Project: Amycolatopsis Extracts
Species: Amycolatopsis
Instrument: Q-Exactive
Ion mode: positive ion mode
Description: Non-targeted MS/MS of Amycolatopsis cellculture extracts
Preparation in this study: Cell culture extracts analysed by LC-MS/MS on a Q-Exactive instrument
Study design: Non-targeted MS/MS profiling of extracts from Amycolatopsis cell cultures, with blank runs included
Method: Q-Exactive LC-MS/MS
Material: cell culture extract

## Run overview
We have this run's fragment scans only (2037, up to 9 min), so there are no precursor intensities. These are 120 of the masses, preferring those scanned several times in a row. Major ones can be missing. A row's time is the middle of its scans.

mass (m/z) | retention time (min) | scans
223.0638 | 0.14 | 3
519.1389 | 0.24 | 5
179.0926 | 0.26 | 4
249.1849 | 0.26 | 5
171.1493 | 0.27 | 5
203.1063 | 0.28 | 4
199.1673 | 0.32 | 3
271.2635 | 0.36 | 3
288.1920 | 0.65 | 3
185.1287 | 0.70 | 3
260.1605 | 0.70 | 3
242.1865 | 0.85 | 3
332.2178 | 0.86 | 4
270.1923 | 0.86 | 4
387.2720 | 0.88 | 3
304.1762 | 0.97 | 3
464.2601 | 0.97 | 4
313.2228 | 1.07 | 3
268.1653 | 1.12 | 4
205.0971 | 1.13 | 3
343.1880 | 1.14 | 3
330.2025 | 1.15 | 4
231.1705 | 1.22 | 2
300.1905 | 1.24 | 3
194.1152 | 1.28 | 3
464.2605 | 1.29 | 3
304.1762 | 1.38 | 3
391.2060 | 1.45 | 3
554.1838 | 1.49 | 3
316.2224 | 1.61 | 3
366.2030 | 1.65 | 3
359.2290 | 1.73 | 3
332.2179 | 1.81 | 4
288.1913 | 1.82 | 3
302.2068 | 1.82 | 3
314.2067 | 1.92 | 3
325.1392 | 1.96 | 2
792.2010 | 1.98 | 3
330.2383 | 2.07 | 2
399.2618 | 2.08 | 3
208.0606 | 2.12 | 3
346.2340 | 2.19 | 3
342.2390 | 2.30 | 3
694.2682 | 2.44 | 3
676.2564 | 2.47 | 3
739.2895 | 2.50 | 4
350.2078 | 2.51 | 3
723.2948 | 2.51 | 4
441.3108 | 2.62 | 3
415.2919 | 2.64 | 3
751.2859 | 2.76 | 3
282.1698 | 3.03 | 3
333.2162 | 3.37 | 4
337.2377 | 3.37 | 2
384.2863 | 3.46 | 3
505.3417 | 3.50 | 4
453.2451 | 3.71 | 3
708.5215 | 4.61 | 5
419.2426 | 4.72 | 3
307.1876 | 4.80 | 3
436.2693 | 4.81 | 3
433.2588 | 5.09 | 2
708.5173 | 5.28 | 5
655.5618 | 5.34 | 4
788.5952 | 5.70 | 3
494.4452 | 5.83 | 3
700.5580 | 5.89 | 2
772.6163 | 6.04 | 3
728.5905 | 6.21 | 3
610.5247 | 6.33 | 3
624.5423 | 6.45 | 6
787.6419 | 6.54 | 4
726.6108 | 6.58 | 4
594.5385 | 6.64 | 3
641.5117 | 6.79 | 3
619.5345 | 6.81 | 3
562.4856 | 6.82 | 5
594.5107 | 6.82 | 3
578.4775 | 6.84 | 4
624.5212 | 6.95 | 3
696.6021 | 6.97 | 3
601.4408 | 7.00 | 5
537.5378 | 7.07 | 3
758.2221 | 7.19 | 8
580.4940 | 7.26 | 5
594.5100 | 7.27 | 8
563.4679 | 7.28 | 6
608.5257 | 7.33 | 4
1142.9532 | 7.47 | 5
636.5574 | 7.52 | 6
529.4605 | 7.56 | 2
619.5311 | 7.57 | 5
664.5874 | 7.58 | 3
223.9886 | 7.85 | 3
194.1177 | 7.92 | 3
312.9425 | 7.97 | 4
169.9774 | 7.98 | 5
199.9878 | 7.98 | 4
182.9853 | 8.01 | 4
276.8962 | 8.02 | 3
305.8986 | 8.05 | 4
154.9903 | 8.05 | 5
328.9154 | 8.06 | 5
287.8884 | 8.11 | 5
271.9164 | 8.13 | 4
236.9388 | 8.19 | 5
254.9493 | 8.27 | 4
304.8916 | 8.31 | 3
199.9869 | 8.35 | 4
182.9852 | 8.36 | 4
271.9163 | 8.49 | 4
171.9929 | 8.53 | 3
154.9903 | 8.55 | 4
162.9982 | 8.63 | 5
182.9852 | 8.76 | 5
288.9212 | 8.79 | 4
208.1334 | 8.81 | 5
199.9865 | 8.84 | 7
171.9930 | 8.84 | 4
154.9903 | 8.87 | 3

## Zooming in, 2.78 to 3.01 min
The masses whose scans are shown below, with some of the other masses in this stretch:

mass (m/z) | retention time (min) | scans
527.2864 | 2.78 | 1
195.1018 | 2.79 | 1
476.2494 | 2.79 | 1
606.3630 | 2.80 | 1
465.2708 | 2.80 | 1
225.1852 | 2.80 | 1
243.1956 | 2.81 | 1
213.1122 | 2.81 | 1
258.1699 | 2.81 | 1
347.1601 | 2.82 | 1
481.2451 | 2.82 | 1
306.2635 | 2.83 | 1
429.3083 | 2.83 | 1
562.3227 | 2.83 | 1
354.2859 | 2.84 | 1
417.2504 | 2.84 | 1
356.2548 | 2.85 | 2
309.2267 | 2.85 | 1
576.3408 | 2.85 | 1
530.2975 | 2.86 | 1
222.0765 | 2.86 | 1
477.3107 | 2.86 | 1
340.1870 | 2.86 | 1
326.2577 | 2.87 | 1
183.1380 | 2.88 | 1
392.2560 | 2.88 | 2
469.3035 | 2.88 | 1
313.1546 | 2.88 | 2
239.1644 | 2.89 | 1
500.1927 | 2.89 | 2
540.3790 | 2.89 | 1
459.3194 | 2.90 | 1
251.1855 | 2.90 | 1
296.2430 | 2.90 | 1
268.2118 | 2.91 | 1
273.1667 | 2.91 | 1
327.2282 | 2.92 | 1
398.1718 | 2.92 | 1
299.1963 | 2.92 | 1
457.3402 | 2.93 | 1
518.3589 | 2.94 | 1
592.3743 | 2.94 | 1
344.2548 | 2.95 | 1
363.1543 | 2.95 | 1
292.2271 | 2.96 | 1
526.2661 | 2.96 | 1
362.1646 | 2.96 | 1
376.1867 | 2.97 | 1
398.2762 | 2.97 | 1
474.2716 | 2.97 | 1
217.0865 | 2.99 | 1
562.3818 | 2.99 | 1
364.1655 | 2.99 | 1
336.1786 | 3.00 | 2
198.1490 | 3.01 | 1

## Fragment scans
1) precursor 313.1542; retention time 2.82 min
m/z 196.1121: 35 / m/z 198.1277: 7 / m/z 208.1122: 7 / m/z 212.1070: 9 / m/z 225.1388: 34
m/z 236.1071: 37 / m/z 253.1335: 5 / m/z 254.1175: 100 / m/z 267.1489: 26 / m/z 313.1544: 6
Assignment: Ion C18H21N2O3+, likely [M+H]+ of C18H20N2O3; structure open. Confidence 0.98. Likely class: Carboxylic acids and derivatives.
Annotated peaks: 196.1121 C14H14N+; 198.1277 C14H16N+; 208.1122 C15H14N+; 212.1070 C14H14NO+; 225.1388 C15H17N2+ (C3H4O3 lost); 236.1071 C16H14NO+ (C2H7NO2 lost); 253.1335 C16H17N2O+ (C2H4O2 lost); 254.1175 C16H16NO2+ (C2H5NO lost); 267.1489 C17H19N2O+ (CH2O2 lost); 313.1544 C18H21N2O3+ precursor
Ranked candidates for C18H20N2O3 [M+H]+: 0.16 C=C(C)C=Cc1cccc2c(CC(NC(C)=O)C(=O)O)c[nH]c12 (in silico); 0.84 other

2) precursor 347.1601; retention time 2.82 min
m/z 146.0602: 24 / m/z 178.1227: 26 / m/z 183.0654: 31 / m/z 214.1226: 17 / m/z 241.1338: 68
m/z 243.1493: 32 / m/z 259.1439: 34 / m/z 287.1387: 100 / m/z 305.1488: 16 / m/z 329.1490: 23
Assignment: Ion C18H23N2O5+, likely [M+H]+ of C18H22N2O5; structure open. Confidence 0.96.
Annotated peaks: 146.0602 C9H8NO+; 178.1227 C11H16NO+; 183.0654 C9H11O4+; 214.1226 C14H16NO+; 241.1338 C15H17N2O+; 243.1493 C15H19N2O+; 259.1439 C15H19N2O2+ (C3H4O3 lost); 287.1387 C16H19N2O3+ (C2H4O2 lost); 305.1488 C16H21N2O4+ (C2H2O lost); 329.1490 C18H21N2O4+ (H2O lost)

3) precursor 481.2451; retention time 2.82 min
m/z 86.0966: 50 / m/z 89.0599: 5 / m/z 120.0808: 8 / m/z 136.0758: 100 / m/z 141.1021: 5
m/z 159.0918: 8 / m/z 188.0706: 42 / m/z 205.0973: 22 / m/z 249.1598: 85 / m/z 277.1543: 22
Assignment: Ion C26H33N4O5+, likely [M+H]+ of C26H32N4O5; structure open. Confidence 0.98. Likely class: Polypeptides.
Annotated peaks: 86.0966 C5H12N+; 120.0808 C8H10N+; 136.0758 C8H10NO+; 141.1021 C7H13N2O+; 159.0918 C10H11N2+; 188.0706 C11H10NO2+; 205.0973 C11H13N2O2+; 249.1598 C14H21N2O2+; 277.1543 C15H21N2O3+
Ranked candidates for C26H32N4O5 [M+H]+: 0.49 CCC(C)C(NC(=O)C(N)Cc1ccc(O)cc1)C(=O)NC(Cc1c[nH]c2ccccc12)C(=O)O; 0.06 CC(C)CC(NC(=O)C(N)Cc1ccc(O)cc1)C(=O)NC(Cc1c[nH]c2ccccc12)C(=O)O; 0.45 other

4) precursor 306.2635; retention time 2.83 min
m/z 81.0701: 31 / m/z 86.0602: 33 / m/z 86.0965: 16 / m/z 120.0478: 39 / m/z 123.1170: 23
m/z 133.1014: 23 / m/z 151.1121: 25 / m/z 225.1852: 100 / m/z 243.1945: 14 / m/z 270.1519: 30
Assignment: Tentative composition C16H36NO4+. The call may need more than this one scan. Confidence 0.69.
Annotated peaks: 81.0701 C6H9+; 86.0602 C4H8NO+; 86.0965 C5H12N+; 123.1170 C9H15+; 133.1014 C10H13+; 151.1121 C10H15O+; 225.1852 C14H25O2+
Ranked candidates for C16H35NO4 [M+H]+: 0.10 2-hydroxy-N,N-bis(2-hydroxyethyl)dodecan-1-amine oxide, CCCCCCCCCCC(O)C[N+]([O-])(CCO)CCO; 0.08 [O-][N+](CCO)(CCO)CCCCCCCCCCCCO (in silico); 0.82 other

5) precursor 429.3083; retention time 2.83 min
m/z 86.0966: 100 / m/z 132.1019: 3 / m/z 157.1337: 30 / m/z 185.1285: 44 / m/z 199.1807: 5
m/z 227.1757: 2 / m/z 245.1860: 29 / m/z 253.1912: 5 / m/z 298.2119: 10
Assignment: Ion C21H41N4O5+, likely [M+H]+ of C21H40N4O5; structure open. Confidence 0.98. Likely class: Polypeptides.
Annotated peaks: 86.0966 C5H12N+; 157.1337 C8H17N2O+; 185.1285 C9H17N2O2+; 199.1807 C11H23N2O+; 245.1860 C12H25N2O3+; 253.1912 C14H25N2O2+; 298.2119 C15H28N3O3+

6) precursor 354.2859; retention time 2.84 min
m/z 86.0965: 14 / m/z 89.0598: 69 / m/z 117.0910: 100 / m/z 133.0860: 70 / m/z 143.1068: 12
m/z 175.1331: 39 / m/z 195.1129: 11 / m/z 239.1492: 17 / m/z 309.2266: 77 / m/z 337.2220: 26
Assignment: Ion C17H40NO6+, likely [M+NH4]+ of C17H36O6; structure open. Confidence 0.82.
Annotated peaks: 89.0598 C4H9O2+; 117.0910 C6H13O2+; 133.0860 C6H13O3+; 143.1068 C8H15O2+; 175.1331 C9H19O3+; 239.1492 C10H23O6+; 309.2266 C15H33O6+ (C2H7N lost)
Ranked candidates for C17H36O6 [M+NH4]+: 0.12 CCOCC(C)OCC(C)OCC(C)OCC(C)OCC(C)O; 0.05 CCOC(C)COC(C)COC(C)COC(C)COC(C)CO; 0.83 other

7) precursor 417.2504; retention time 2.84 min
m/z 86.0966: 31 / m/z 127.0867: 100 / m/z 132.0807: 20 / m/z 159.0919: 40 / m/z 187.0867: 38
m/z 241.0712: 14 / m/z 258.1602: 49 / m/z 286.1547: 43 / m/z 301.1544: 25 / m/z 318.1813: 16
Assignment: Ion C22H33N4O4+, likely [M+H]+ of C22H32N4O4; structure open. Confidence 0.95. Likely class: Polypeptides.
Annotated peaks: 86.0966 C5H12N+; 127.0867 C6H11N2O+; 132.0807 C9H10N+; 159.0919 C10H11N2+; 187.0867 C11H11N2O+; 258.1602 C15H20N3O+; 286.1547 C16H20N3O2+; 301.1544 C17H21N2O3+; 318.1813 C17H24N3O3+ (C5H9NO lost)
Ranked candidates for C22H32N4O4 [M+H]+: 0.08 CC(C)CC(NC(=O)C(Cc1c[nH]c2ccccc12)NC(=O)C(N)C(C)C)C(=O)O; 0.05 CCC(C)C(NC(=O)C(Cc1c[nH]c2ccccc12)NC(=O)C(N)C(C)C)C(=O)O; 0.87 other

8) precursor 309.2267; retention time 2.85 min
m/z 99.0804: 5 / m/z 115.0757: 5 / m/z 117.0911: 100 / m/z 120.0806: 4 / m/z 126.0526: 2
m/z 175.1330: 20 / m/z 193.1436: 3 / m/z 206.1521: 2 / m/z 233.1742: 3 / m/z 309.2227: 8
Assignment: Tentatively PPG (5), CC(O)COC(C)COC(C)COC(C)COC(C)CO or a related isomer (C15H32O6, [M+H]+). Confidence 0.51. Likely class: Organooxygen compounds.
Annotated peaks: 99.0804 C6H11O+; 115.0757 C6H11O2+; 117.0911 C6H13O2+; 175.1330 C9H19O3+
Ranked candidates for C15H32O6 [M+H]+: 0.20 PPG (5), CC(O)COC(C)COC(C)COC(C)COC(C)CO; 0.10 OCCCOCCCOCCCOCCCOCCCO; 0.08 CC(O)COCC(C)OC(C)COCC(C)OC(C)CO; 0.05 CC(O)COC(C)COCC(C)OCC(C)OCC(C)O; 0.03 CC(O)COCC(C)OCC(C)OCC(C)OCC(C)O (in silico); 0.54 other

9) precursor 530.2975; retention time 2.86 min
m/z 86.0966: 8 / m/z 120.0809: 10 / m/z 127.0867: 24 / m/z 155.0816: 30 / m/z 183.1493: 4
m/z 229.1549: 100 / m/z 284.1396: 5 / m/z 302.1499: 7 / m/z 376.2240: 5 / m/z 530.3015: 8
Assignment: Ion C27H40N5O6+, likely [M+H]+ of C27H39N5O6; structure open. Confidence 0.97. Likely class: Polypeptides.
Annotated peaks: 86.0966 C5H12N+; 120.0809 C8H10N+; 127.0867 C6H11N2O+; 155.0816 C7H11N2O2+; 229.1549 C11H21N2O3+; 284.1396 C16H18N3O2+; 302.1499 C16H20N3O3+; 376.2240 C20H30N3O4+; 530.3015 C27H40N5O6+ precursor
Ranked candidates for C27H39N5O6 [M+H]+: 0.49 CCC(C)C(NC(=O)C1CCCN1C(=O)C(Cc1ccccc1)NC(=O)C1CCCN1C(=O)CN)C(=O)O; 0.21 CC(C)CC(NC(=O)C1CCCN1C(=O)C(Cc1ccccc1)NC(=O)C1CCCN1C(=O)CN)C(=O)O; 0.30 other

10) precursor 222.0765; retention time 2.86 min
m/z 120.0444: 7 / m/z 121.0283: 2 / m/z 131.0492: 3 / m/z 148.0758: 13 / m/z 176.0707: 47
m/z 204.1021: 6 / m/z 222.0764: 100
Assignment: Ion C11H12NO4+, likely [M+H]+ of C11H11NO4; structure open. Confidence 0.90.
Annotated peaks: 120.0444 C7H6NO+; 121.0283 C7H5O2+; 131.0492 C9H7O+ (C2H5NO3 lost); 148.0758 C9H10NO+ (C2H2O3 lost); 176.0707 C10H10NO2+ (CH2O2 lost); 222.0764 C11H12NO4+ precursor
Ranked candidates for C11H11NO4 [M+H]+: 0.16 1-(4-hydroxyphenyl)-5-oxopyrrolidine-2-carboxylic acid, O=C(O)C1CCC(=O)N1c1ccc(O)cc1; 0.07 O=C(O)C1CCC(=O)N1c1ccccc1O (in silico); 0.77 other

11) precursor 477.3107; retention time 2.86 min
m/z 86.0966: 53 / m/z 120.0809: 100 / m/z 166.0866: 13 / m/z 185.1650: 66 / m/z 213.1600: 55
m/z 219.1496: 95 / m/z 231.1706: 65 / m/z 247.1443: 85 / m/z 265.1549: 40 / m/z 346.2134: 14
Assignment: Small ions: 120.0809 C8H10N+, 86.0966 C5H12N+. Tentative formulas, best first: C30H41N2O3+, score 0.29. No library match.

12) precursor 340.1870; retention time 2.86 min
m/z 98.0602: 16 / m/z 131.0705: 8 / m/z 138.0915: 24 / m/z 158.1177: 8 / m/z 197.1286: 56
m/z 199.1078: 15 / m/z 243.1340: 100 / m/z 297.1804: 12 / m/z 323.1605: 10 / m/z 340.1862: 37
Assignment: Composition C16H26N3O5+; not identified further. Confidence 0.95.
Annotated peaks: 98.0602 C5H8NO+; 131.0705 C6H11O3+; 138.0915 C8H12NO+; 158.1177 C8H16NO2+; 197.1286 C10H17N2O2+; 199.1078 C9H15N2O3+; 243.1340 C11H19N2O4+ (C5H7NO lost); 297.1804 C15H25N2O4+ (HNCO lost); 323.1605 C16H23N2O5+ (NH3 lost); 340.1862 C16H26N3O5+ precursor

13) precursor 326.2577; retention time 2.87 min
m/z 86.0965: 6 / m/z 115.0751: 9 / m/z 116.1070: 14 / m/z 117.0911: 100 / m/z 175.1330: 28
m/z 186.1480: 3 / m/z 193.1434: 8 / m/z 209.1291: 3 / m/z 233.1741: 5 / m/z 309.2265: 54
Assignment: Small ions: 117.0911 C6H13O2+, 116.1070 C6H14NO+, 86.0965 C5H12N+. No formula scored well. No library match.

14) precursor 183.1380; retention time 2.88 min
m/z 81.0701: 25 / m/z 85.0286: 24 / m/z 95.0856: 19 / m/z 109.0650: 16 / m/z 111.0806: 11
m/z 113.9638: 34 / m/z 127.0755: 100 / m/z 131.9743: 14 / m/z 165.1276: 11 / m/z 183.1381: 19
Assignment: Ion C11H19O2+, likely [M+H]+ of C11H18O2; structure open. Confidence 0.90.
Annotated peaks: 81.0701 C6H9+; 85.0286 C4H5O2+ (C7H14 lost); 95.0856 C7H11+ (C4H8O2 lost); 109.0650 C7H9O+ (C4H10O lost); 111.0806 C7H11O+ (C4H8O lost); 127.0755 C7H11O2+ (C4H8 lost); 165.1276 C11H17O+ (H2O lost); 183.1381 C11H19O2+ precursor

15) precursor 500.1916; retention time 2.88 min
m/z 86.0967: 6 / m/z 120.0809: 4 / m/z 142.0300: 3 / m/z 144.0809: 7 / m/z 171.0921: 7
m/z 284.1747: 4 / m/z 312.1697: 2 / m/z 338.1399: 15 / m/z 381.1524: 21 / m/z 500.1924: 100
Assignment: Neutral losses: C6H10O5 to 338.1399. Small ions: 171.0921 C11H11N2+, 144.0809 C10H10N+, 120.0809 C8H10N+, 86.0967 C5H12N+. No formula scored well. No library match.

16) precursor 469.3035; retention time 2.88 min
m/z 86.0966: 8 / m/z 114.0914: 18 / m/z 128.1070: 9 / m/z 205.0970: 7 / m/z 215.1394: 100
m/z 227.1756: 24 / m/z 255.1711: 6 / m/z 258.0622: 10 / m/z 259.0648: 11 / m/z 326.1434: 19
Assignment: Ion C23H41N4O6+, likely [M+H]+ of C23H40N4O6; structure open. Confidence 0.90.
Annotated peaks: 86.0966 C5H12N+; 114.0914 C6H12NO+; 128.1070 C7H14NO+; 205.0970 C11H13N2O2+; 215.1394 C10H19N2O3+; 227.1756 C12H23N2O2+; 255.1711 C13H23N2O3+

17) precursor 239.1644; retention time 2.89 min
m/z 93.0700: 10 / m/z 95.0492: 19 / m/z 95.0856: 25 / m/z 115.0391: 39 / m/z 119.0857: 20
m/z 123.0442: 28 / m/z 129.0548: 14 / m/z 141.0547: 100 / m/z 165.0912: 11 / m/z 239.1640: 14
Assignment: Composition C14H23O3+; not identified further. Confidence 1.00.
Annotated peaks: 93.0700 C7H9+; 95.0492 C6H7O+; 95.0856 C7H11+; 115.0391 C5H7O3+; 119.0857 C9H11+; 123.0442 C7H7O2+; 129.0548 C6H9O3+; 141.0547 C7H9O3+ (C7H14 lost); 165.0912 C10H13O2+ (C4H10O lost); 239.1640 C14H23O3+ precursor

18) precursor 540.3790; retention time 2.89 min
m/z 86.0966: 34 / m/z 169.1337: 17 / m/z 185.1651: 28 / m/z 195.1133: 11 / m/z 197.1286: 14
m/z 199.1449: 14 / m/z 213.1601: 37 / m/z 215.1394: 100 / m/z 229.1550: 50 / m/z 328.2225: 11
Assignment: Ion C27H50N5O6+, likely [M+H]+ of C27H49N5O6; structure open. Confidence 0.94.
Annotated peaks: 86.0966 C5H12N+; 169.1337 C9H17N2O+; 185.1651 C10H21N2O+; 195.1133 C10H15N2O2+; 197.1286 C10H17N2O2+; 199.1449 C10H19N2O2+; 213.1601 C11H21N2O2+; 215.1394 C10H19N2O3+; 229.1550 C11H21N2O3+; 328.2225 C16H30N3O4+

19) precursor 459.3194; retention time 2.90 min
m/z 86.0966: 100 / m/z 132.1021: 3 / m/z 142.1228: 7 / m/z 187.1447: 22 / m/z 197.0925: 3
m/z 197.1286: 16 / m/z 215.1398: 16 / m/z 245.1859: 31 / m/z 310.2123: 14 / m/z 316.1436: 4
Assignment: Ion C22H43N4O6+, likely [M+H]+ of C22H42N4O6; structure open. Confidence 0.97.
Annotated peaks: 86.0966 C5H12N+; 142.1228 C8H16NO+; 187.1447 C9H19N2O2+; 197.1286 C10H17N2O2+; 215.1398 C10H19N2O3+; 245.1859 C12H25N2O3+; 310.2123 C16H28N3O3+

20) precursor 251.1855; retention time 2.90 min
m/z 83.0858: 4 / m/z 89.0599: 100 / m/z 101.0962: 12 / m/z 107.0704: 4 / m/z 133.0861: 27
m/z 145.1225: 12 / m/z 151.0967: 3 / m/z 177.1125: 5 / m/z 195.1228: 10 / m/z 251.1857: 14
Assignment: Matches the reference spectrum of Tetraethyleneglycol monobutyl ether. Formula C12H26O5, ion [M+H]+, structure OCCOCCOCCOCCOCCCC.
Annotated peaks: 83.0858 C6H11+; 89.0599 C4H9O2+; 101.0962 C6H13O+; 107.0704 C4H11O3+; 133.0861 C6H13O3+; 145.1225 C8H17O2+; 151.0967 C6H15O4+; 177.1125 C8H17O4+ (C4H10O lost); 195.1228 C8H19O5+ (C4H8 lost); 251.1857 C12H27O5+ precursor

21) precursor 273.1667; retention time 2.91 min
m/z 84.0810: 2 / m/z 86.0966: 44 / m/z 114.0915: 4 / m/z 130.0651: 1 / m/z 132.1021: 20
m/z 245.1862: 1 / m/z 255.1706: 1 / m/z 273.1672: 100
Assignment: Appears at about the same time as scan 20, and the two masses fit one molecule, C12H26O5, as [M+H]+ there and [M+Na]+ here. From this scan alone: No formula scored well. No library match.

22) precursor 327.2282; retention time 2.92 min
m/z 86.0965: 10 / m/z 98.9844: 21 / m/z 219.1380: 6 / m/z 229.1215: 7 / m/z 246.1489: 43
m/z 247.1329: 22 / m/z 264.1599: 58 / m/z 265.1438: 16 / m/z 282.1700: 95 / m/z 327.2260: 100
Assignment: Neutral losses: C2H7N to 282.1700. Tentative formulas, best first: C17H31N2O4+, score 0.68. Assuming C17H31N2O4+: peaks explained: 282.1700 C15H24NO4+, 264.1599 C15H22NO3+, 246.1489 C15H20NO2+, 219.1380 C14H19O2+, 86.0965 C5H12N+. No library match.

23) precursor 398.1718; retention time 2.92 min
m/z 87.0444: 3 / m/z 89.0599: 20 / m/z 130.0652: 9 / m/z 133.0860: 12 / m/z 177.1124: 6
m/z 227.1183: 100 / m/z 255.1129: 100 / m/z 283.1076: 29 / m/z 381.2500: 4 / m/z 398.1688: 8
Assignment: Ion C21H24N3O5+, likely [M+H]+ of C21H23N3O5; structure open. Confidence 0.93. Likely class: Carboxylic acids and derivatives.
Annotated peaks: 130.0652 C9H8N+; 227.1183 C14H15N2O+; 255.1129 C15H15N2O2+; 283.1076 C16H15N2O3+; 398.1688 C21H24N3O5+ precursor

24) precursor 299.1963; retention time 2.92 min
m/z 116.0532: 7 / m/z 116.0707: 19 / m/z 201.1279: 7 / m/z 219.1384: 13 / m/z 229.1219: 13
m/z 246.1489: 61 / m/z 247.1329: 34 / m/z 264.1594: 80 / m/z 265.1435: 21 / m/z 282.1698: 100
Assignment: Ion C15H27N2O4+, likely [M+NH4]+ of C15H23NO4; structure open. Confidence 0.97.
Annotated peaks: 116.0707 C5H10NO2+; 201.1279 C14H17O+; 219.1384 C14H19O2+; 246.1489 C15H20NO2+ (2 H2O + NH3 lost); 264.1594 C15H22NO3+ (H2O + NH3 lost); 282.1698 C15H24NO4+ (NH3 lost)
Ranked candidates for C15H23NO4 [M+NH4]+: 0.09 Cycloheximide, CC1CC(C)C(=O)C(C(O)CC2CC(=O)NC(=O)C2)C1; 0.08 CC1CC(C)C(=O)C(C(O)CC2CCC(=O)NC2=O)C1; 0.83 other

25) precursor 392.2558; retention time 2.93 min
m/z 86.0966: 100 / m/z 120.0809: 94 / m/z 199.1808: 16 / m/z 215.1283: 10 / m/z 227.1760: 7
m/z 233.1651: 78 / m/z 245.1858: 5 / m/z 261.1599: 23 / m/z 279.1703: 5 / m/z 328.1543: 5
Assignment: Ion C21H34N3O4+, likely [M+H]+ of C21H33N3O4; structure open. Confidence 0.95. Likely class: Polypeptides.
Annotated peaks: 86.0966 C5H12N+; 120.0809 C8H10N+; 199.1808 C11H23N2O+; 215.1283 C11H19O4+; 227.1760 C12H23N2O2+; 233.1651 C14H21N2O+; 245.1858 C12H25N2O3+; 261.1599 C15H21N2O2+; 279.1703 C15H23N2O3+
Ranked candidates for C21H33N3O4 [M+H]+: 0.14 Leu-Leu-Phe, CC(C)CC(N)C(=O)NC(CC(C)C)C(=O)NC(Cc1ccccc1)C(=O)O; 0.05 Ile-Leu-Phe, CCC(C)C(N)C(=O)NC(CC(C)C)C(=O)NC(Cc1ccccc1)C(=O)O; 0.04 Ile-Ile-Phe, CCC(C)C(N)C(=O)NC(C(=O)NC(Cc1ccccc1)C(=O)O)C(C)CC; 0.03 Leu-Ile-Phe, CCC(C)C(NC(=O)C(N)CC(C)C)C(=O)NC(Cc1ccccc1)C(=O)O; 0.74 other

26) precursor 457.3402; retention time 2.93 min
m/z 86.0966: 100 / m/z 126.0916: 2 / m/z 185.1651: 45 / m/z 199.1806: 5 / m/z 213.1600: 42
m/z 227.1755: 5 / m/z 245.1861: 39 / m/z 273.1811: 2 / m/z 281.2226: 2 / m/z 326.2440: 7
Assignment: Ion C23H45N4O5+, likely [M+H]+ of C23H44N4O5; structure open. Confidence 0.98.
Annotated peaks: 86.0966 C5H12N+; 185.1651 C10H21N2O+; 199.1806 C11H23N2O+; 213.1600 C11H21N2O2+; 227.1755 C12H23N2O2+; 245.1861 C12H25N2O3+; 326.2440 C17H32N3O3+

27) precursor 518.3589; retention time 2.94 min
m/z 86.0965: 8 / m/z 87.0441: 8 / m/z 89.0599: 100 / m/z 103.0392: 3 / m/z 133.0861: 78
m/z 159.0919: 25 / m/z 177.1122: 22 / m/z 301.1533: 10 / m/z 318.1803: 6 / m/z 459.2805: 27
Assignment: Tentative composition C29H48N3O5+. Another ion of the same compound would help confirm this. Confidence 0.55.
Annotated peaks: 86.0965 C5H12N+; 87.0441 C4H7O2+; 159.0919 C10H11N2+; 318.1803 C17H24N3O3+

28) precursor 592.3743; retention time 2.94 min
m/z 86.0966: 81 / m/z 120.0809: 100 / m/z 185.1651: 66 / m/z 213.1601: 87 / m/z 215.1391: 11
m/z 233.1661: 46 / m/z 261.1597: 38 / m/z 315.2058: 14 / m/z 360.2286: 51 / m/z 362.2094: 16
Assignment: Tentative formulas, best first: C35H50N3O5+, score 0.59. Assuming C35H50N3O5+: assigned ions: 360.2286 C20H30N3O3+, 315.2058 C19H27N2O2+, 261.1597 C15H21N2O2+, 233.1661 C14H21N2O+, 215.1391 C10H19N2O3+, 213.1601 C11H21N2O2+, 185.1651 C10H21N2O+, 120.0809 C8H10N+, 86.0966 C5H12N+. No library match.

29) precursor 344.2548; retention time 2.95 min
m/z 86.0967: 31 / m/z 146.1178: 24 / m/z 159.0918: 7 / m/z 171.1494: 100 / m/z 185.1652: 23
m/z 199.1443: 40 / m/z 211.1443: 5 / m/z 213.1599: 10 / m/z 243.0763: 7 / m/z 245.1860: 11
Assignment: Ion C17H34N3O4+, likely [M+H]+ of C17H33N3O4; structure open. Confidence 0.98. Likely class: Polypeptides.
Annotated peaks: 86.0967 C5H12N+; 146.1178 C7H16NO2+; 159.0918 C10H11N2+; 171.1494 C9H19N2O+; 185.1652 C10H21N2O+; 199.1443 C10H19N2O2+; 211.1443 C11H19N2O2+; 213.1599 C11H21N2O2+; 245.1860 C12H25N2O3+ (C5H9NO lost)

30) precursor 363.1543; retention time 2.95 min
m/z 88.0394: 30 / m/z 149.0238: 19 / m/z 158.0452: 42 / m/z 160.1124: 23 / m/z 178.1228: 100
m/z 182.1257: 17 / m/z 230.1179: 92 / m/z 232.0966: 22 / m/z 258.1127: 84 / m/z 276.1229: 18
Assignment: Tentative composition C18H23N2O6+. Another ion of the same compound would help confirm this. Confidence 0.56.
Annotated peaks: 88.0394 C3H6NO2+; 149.0238 C8H5O3+; 158.0452 C6H8NO4+; 160.1124 C11H14N+; 178.1228 C11H16NO+; 230.1179 C14H16NO2+; 232.0966 C13H14NO3+; 258.1127 C15H16NO3+; 276.1229 C15H18NO4+ (C3H5NO2 lost)

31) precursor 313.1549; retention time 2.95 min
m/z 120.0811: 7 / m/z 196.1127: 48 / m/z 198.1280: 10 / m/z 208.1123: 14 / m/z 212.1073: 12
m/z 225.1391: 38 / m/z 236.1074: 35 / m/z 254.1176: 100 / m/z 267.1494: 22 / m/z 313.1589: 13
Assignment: Ion C18H21N2O3+, likely [M+H]+ of C18H20N2O3; structure open. Confidence 0.97. Likely class: Carboxylic acids and derivatives.
Annotated peaks: 120.0811 C8H10N+; 196.1127 C14H14N+; 198.1280 C14H16N+; 208.1123 C15H14N+; 212.1073 C14H14NO+; 225.1391 C15H17N2+ (C3H4O3 lost); 236.1074 C16H14NO+ (C2H7NO2 lost); 254.1176 C16H16NO2+ (C2H5NO lost); 267.1494 C17H19N2O+ (CH2O2 lost)
Ranked candidates for C18H20N2O3 [M+H]+: 0.16 C=C(C)C=Cc1cccc2c(CC(NC(C)=O)C(=O)O)c[nH]c12 (in silico); 0.84 other

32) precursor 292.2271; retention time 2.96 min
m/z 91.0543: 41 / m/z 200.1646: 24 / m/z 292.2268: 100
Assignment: Ion C18H30NO2+, likely [M+H]+ of C18H29NO2; structure open. Confidence 0.92.
Annotated peaks: 91.0543 C7H7+; 200.1646 C11H22NO2+ (C7H8 lost); 292.2268 C18H30NO2+ precursor

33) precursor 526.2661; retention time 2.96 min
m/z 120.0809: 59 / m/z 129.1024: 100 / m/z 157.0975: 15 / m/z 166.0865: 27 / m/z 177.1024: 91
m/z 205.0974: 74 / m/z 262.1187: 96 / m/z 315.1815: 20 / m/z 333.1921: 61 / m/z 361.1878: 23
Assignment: Ion C27H36N5O6+, likely [M+H]+ of C27H35N5O6; structure open. Confidence 1.00. Likely class: Polypeptides.
Annotated peaks: 120.0809 C8H10N+; 129.1024 C6H13N2O+; 157.0975 C7H13N2O2+; 166.0865 C9H12NO2+; 177.1024 C10H13N2O+; 205.0974 C11H13N2O2+; 262.1187 C13H16N3O3+; 333.1921 C17H25N4O3+; 361.1878 C18H25N4O4+
Ranked candidates for C27H35N5O6 [M+H]+: 0.18 CC(C)C(NC(=O)CNC(=O)C(Cc1ccccc1)NC(=O)CN)C(=O)NC(Cc1ccccc1)C(=O)O (in silico); 0.82 other

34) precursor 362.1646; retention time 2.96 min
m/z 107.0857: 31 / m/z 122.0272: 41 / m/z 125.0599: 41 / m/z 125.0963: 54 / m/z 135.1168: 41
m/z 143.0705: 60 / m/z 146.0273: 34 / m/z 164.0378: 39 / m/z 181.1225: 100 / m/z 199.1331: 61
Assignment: C16H28NO6S+ fits the precursor's mass; [M+CH3CN+H]+ of C14H24O6S. Structure not assigned.
Annotated peaks: 107.0857 C8H11+; 122.0272 C3H8NO2S+; 125.0599 C7H9O2+; 125.0963 C8H13O+; 135.1168 C10H15+; 143.0705 C7H11O3+; 146.0273 C5H8NO2S+; 164.0378 C5H10NO3S+; 181.1225 C11H17O2+; 199.1331 C11H19O3+

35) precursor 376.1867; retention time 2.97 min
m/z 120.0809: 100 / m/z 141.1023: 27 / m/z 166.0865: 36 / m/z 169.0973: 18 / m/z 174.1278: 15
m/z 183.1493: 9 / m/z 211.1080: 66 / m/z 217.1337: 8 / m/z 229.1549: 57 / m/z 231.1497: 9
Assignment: Tentative composition C19H26N3O5+. Confidence 0.66.
Annotated peaks: 120.0809 C8H10N+; 141.1023 C7H13N2O+; 166.0865 C9H12NO2+; 169.0973 C8H13N2O2+; 174.1278 C12H16N+; 183.1493 C10H19N2O+; 211.1080 C10H15N2O3+; 217.1337 C13H17N2O+; 229.1549 C11H21N2O3+; 231.1497 C14H19N2O+

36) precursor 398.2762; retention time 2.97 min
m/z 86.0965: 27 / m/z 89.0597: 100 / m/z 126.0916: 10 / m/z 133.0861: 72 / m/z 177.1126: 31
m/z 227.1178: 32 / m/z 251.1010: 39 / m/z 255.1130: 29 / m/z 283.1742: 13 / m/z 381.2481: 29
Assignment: Tentative composition C18H40NO8+. Confidence 0.86. Likely class: Organooxygen compounds. A better scan would help confirm this.
Annotated peaks: 89.0597 C4H9O2+; 133.0861 C6H13O3+; 177.1126 C8H17O4+; 283.1742 C12H27O7+; 381.2481 C18H37O8+ (NH3 lost)

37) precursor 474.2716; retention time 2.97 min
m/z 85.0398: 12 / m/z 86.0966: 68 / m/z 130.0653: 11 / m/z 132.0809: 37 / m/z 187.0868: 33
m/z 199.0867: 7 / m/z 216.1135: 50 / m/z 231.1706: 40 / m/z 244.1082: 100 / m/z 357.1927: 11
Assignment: Ion C24H36N5O5+, likely [M+H]+ of C24H35N5O5; structure open. Confidence 0.98. Likely class: Polypeptides.
Annotated peaks: 85.0398 C3H5N2O+; 86.0966 C5H12N+; 130.0653 C9H8N+; 132.0809 C9H10N+; 187.0868 C11H11N2O+; 199.0867 C12H11N2O+; 216.1135 C12H14N3O+; 231.1706 C11H23N2O3+; 244.1082 C13H14N3O2+; 357.1927 C19H25N4O3+
Ranked candidates for C24H35N5O5 [M+H]+: 0.10 CC(C)CC(NC(=O)C(Cc1c[nH]c2ccccc12)NC(=O)CN)C(=O)NC(C(=O)O)C(C)C (in silico); 0.03 CCC(C)C(NC(=O)C(Cc1c[nH]c2ccccc12)NC(=O)CN)C(=O)NC(C(=O)O)C(C)C (in silico); 0.87 other

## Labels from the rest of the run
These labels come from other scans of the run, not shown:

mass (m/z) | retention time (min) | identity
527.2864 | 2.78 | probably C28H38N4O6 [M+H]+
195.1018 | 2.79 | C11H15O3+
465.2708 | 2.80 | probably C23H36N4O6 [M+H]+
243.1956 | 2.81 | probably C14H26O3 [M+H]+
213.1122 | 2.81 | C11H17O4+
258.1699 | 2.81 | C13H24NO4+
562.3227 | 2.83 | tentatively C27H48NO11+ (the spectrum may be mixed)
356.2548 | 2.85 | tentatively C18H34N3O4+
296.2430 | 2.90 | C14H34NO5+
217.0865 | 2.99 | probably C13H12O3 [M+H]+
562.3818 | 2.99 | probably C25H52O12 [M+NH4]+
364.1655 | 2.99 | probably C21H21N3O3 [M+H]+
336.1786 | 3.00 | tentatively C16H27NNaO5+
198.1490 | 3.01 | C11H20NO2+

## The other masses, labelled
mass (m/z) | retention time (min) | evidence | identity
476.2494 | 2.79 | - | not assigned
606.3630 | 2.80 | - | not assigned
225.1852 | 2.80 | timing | probably [M+H-H2O]+ of the molecule that gives 243.1956 (C14H26O3)
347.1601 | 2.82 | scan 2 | probably C18H22N2O5 [M+H]+
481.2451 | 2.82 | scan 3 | probably C26H32N4O5 [M+H]+
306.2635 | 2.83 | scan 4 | tentatively C16H36NO4+
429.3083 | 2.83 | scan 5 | probably C21H40N4O5 [M+H]+
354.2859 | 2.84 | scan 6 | probably C17H36O6 [M+NH4]+
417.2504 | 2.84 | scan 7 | probably C22H32N4O4 [M+H]+
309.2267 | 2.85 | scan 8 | tentatively PPG (5) or an isomer, C15H32O6 [M+H]+, usually a lab contaminant
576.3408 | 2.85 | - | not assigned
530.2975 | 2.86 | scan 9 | probably C27H39N5O6 [M+H]+
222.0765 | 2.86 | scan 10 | probably C11H11NO4 [M+H]+
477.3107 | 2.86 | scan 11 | not assigned
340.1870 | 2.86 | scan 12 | C16H26N3O5+
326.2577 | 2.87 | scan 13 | not assigned
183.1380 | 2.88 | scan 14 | probably C11H18O2 [M+H]+
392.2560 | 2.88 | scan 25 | probably C21H33N3O4 [M+H]+
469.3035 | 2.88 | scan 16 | probably C23H40N4O6 [M+H]+
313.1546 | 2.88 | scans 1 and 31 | probably C18H20N2O3 [M+H]+
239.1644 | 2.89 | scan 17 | C14H23O3+
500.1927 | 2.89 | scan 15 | not assigned
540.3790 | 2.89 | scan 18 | probably C27H49N5O6 [M+H]+
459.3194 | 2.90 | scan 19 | probably C22H42N4O6 [M+H]+
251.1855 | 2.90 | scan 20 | putatively Tetraethyleneglycol monobutyl ether, C12H26O5 [M+H]+, usually a lab contaminant
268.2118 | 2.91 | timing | probably [M+NH4]+ of the molecule that gives 251.1855 (putatively Tetraethyleneglycol monobutyl ether), usually a lab contaminant
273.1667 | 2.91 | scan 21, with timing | probably [M+Na]+ of the molecule that gives 251.1855 (putatively Tetraethyleneglycol monobutyl ether), usually a lab contaminant
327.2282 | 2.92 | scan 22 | not assigned
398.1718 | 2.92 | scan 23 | probably C21H23N3O5 [M+H]+
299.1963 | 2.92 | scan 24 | probably C15H23NO4 [M+NH4]+
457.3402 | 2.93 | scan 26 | probably C23H44N4O5 [M+H]+
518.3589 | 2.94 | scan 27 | tentatively C29H48N3O5+
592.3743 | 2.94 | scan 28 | not assigned
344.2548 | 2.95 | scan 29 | probably C17H33N3O4 [M+H]+
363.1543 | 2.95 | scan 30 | tentatively C18H23N2O6+
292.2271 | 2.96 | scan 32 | probably C18H29NO2 [M+H]+
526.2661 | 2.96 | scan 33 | probably C27H35N5O6 [M+H]+
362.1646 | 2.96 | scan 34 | probably C14H24O6S [M+CH3CN+H]+
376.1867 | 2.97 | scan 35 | tentatively C19H26N3O5+
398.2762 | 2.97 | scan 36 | tentatively C18H40NO8+
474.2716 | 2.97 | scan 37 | probably C24H35N5O5 [M+H]+

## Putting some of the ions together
- At 2.81 min, 2 masses probably come from one molecule, C14H26O3: 243.1956 [M+H]+ and 225.1852 [M+H-H2O]+.
- At 2.90 min, 3 masses probably come from one molecule, putatively Tetraethyleneglycol monobutyl ether (C12H26O5), usually a lab contaminant: 251.1855 [M+H]+, 273.1667 [M+Na]+ and 268.2118 [M+NH4]+.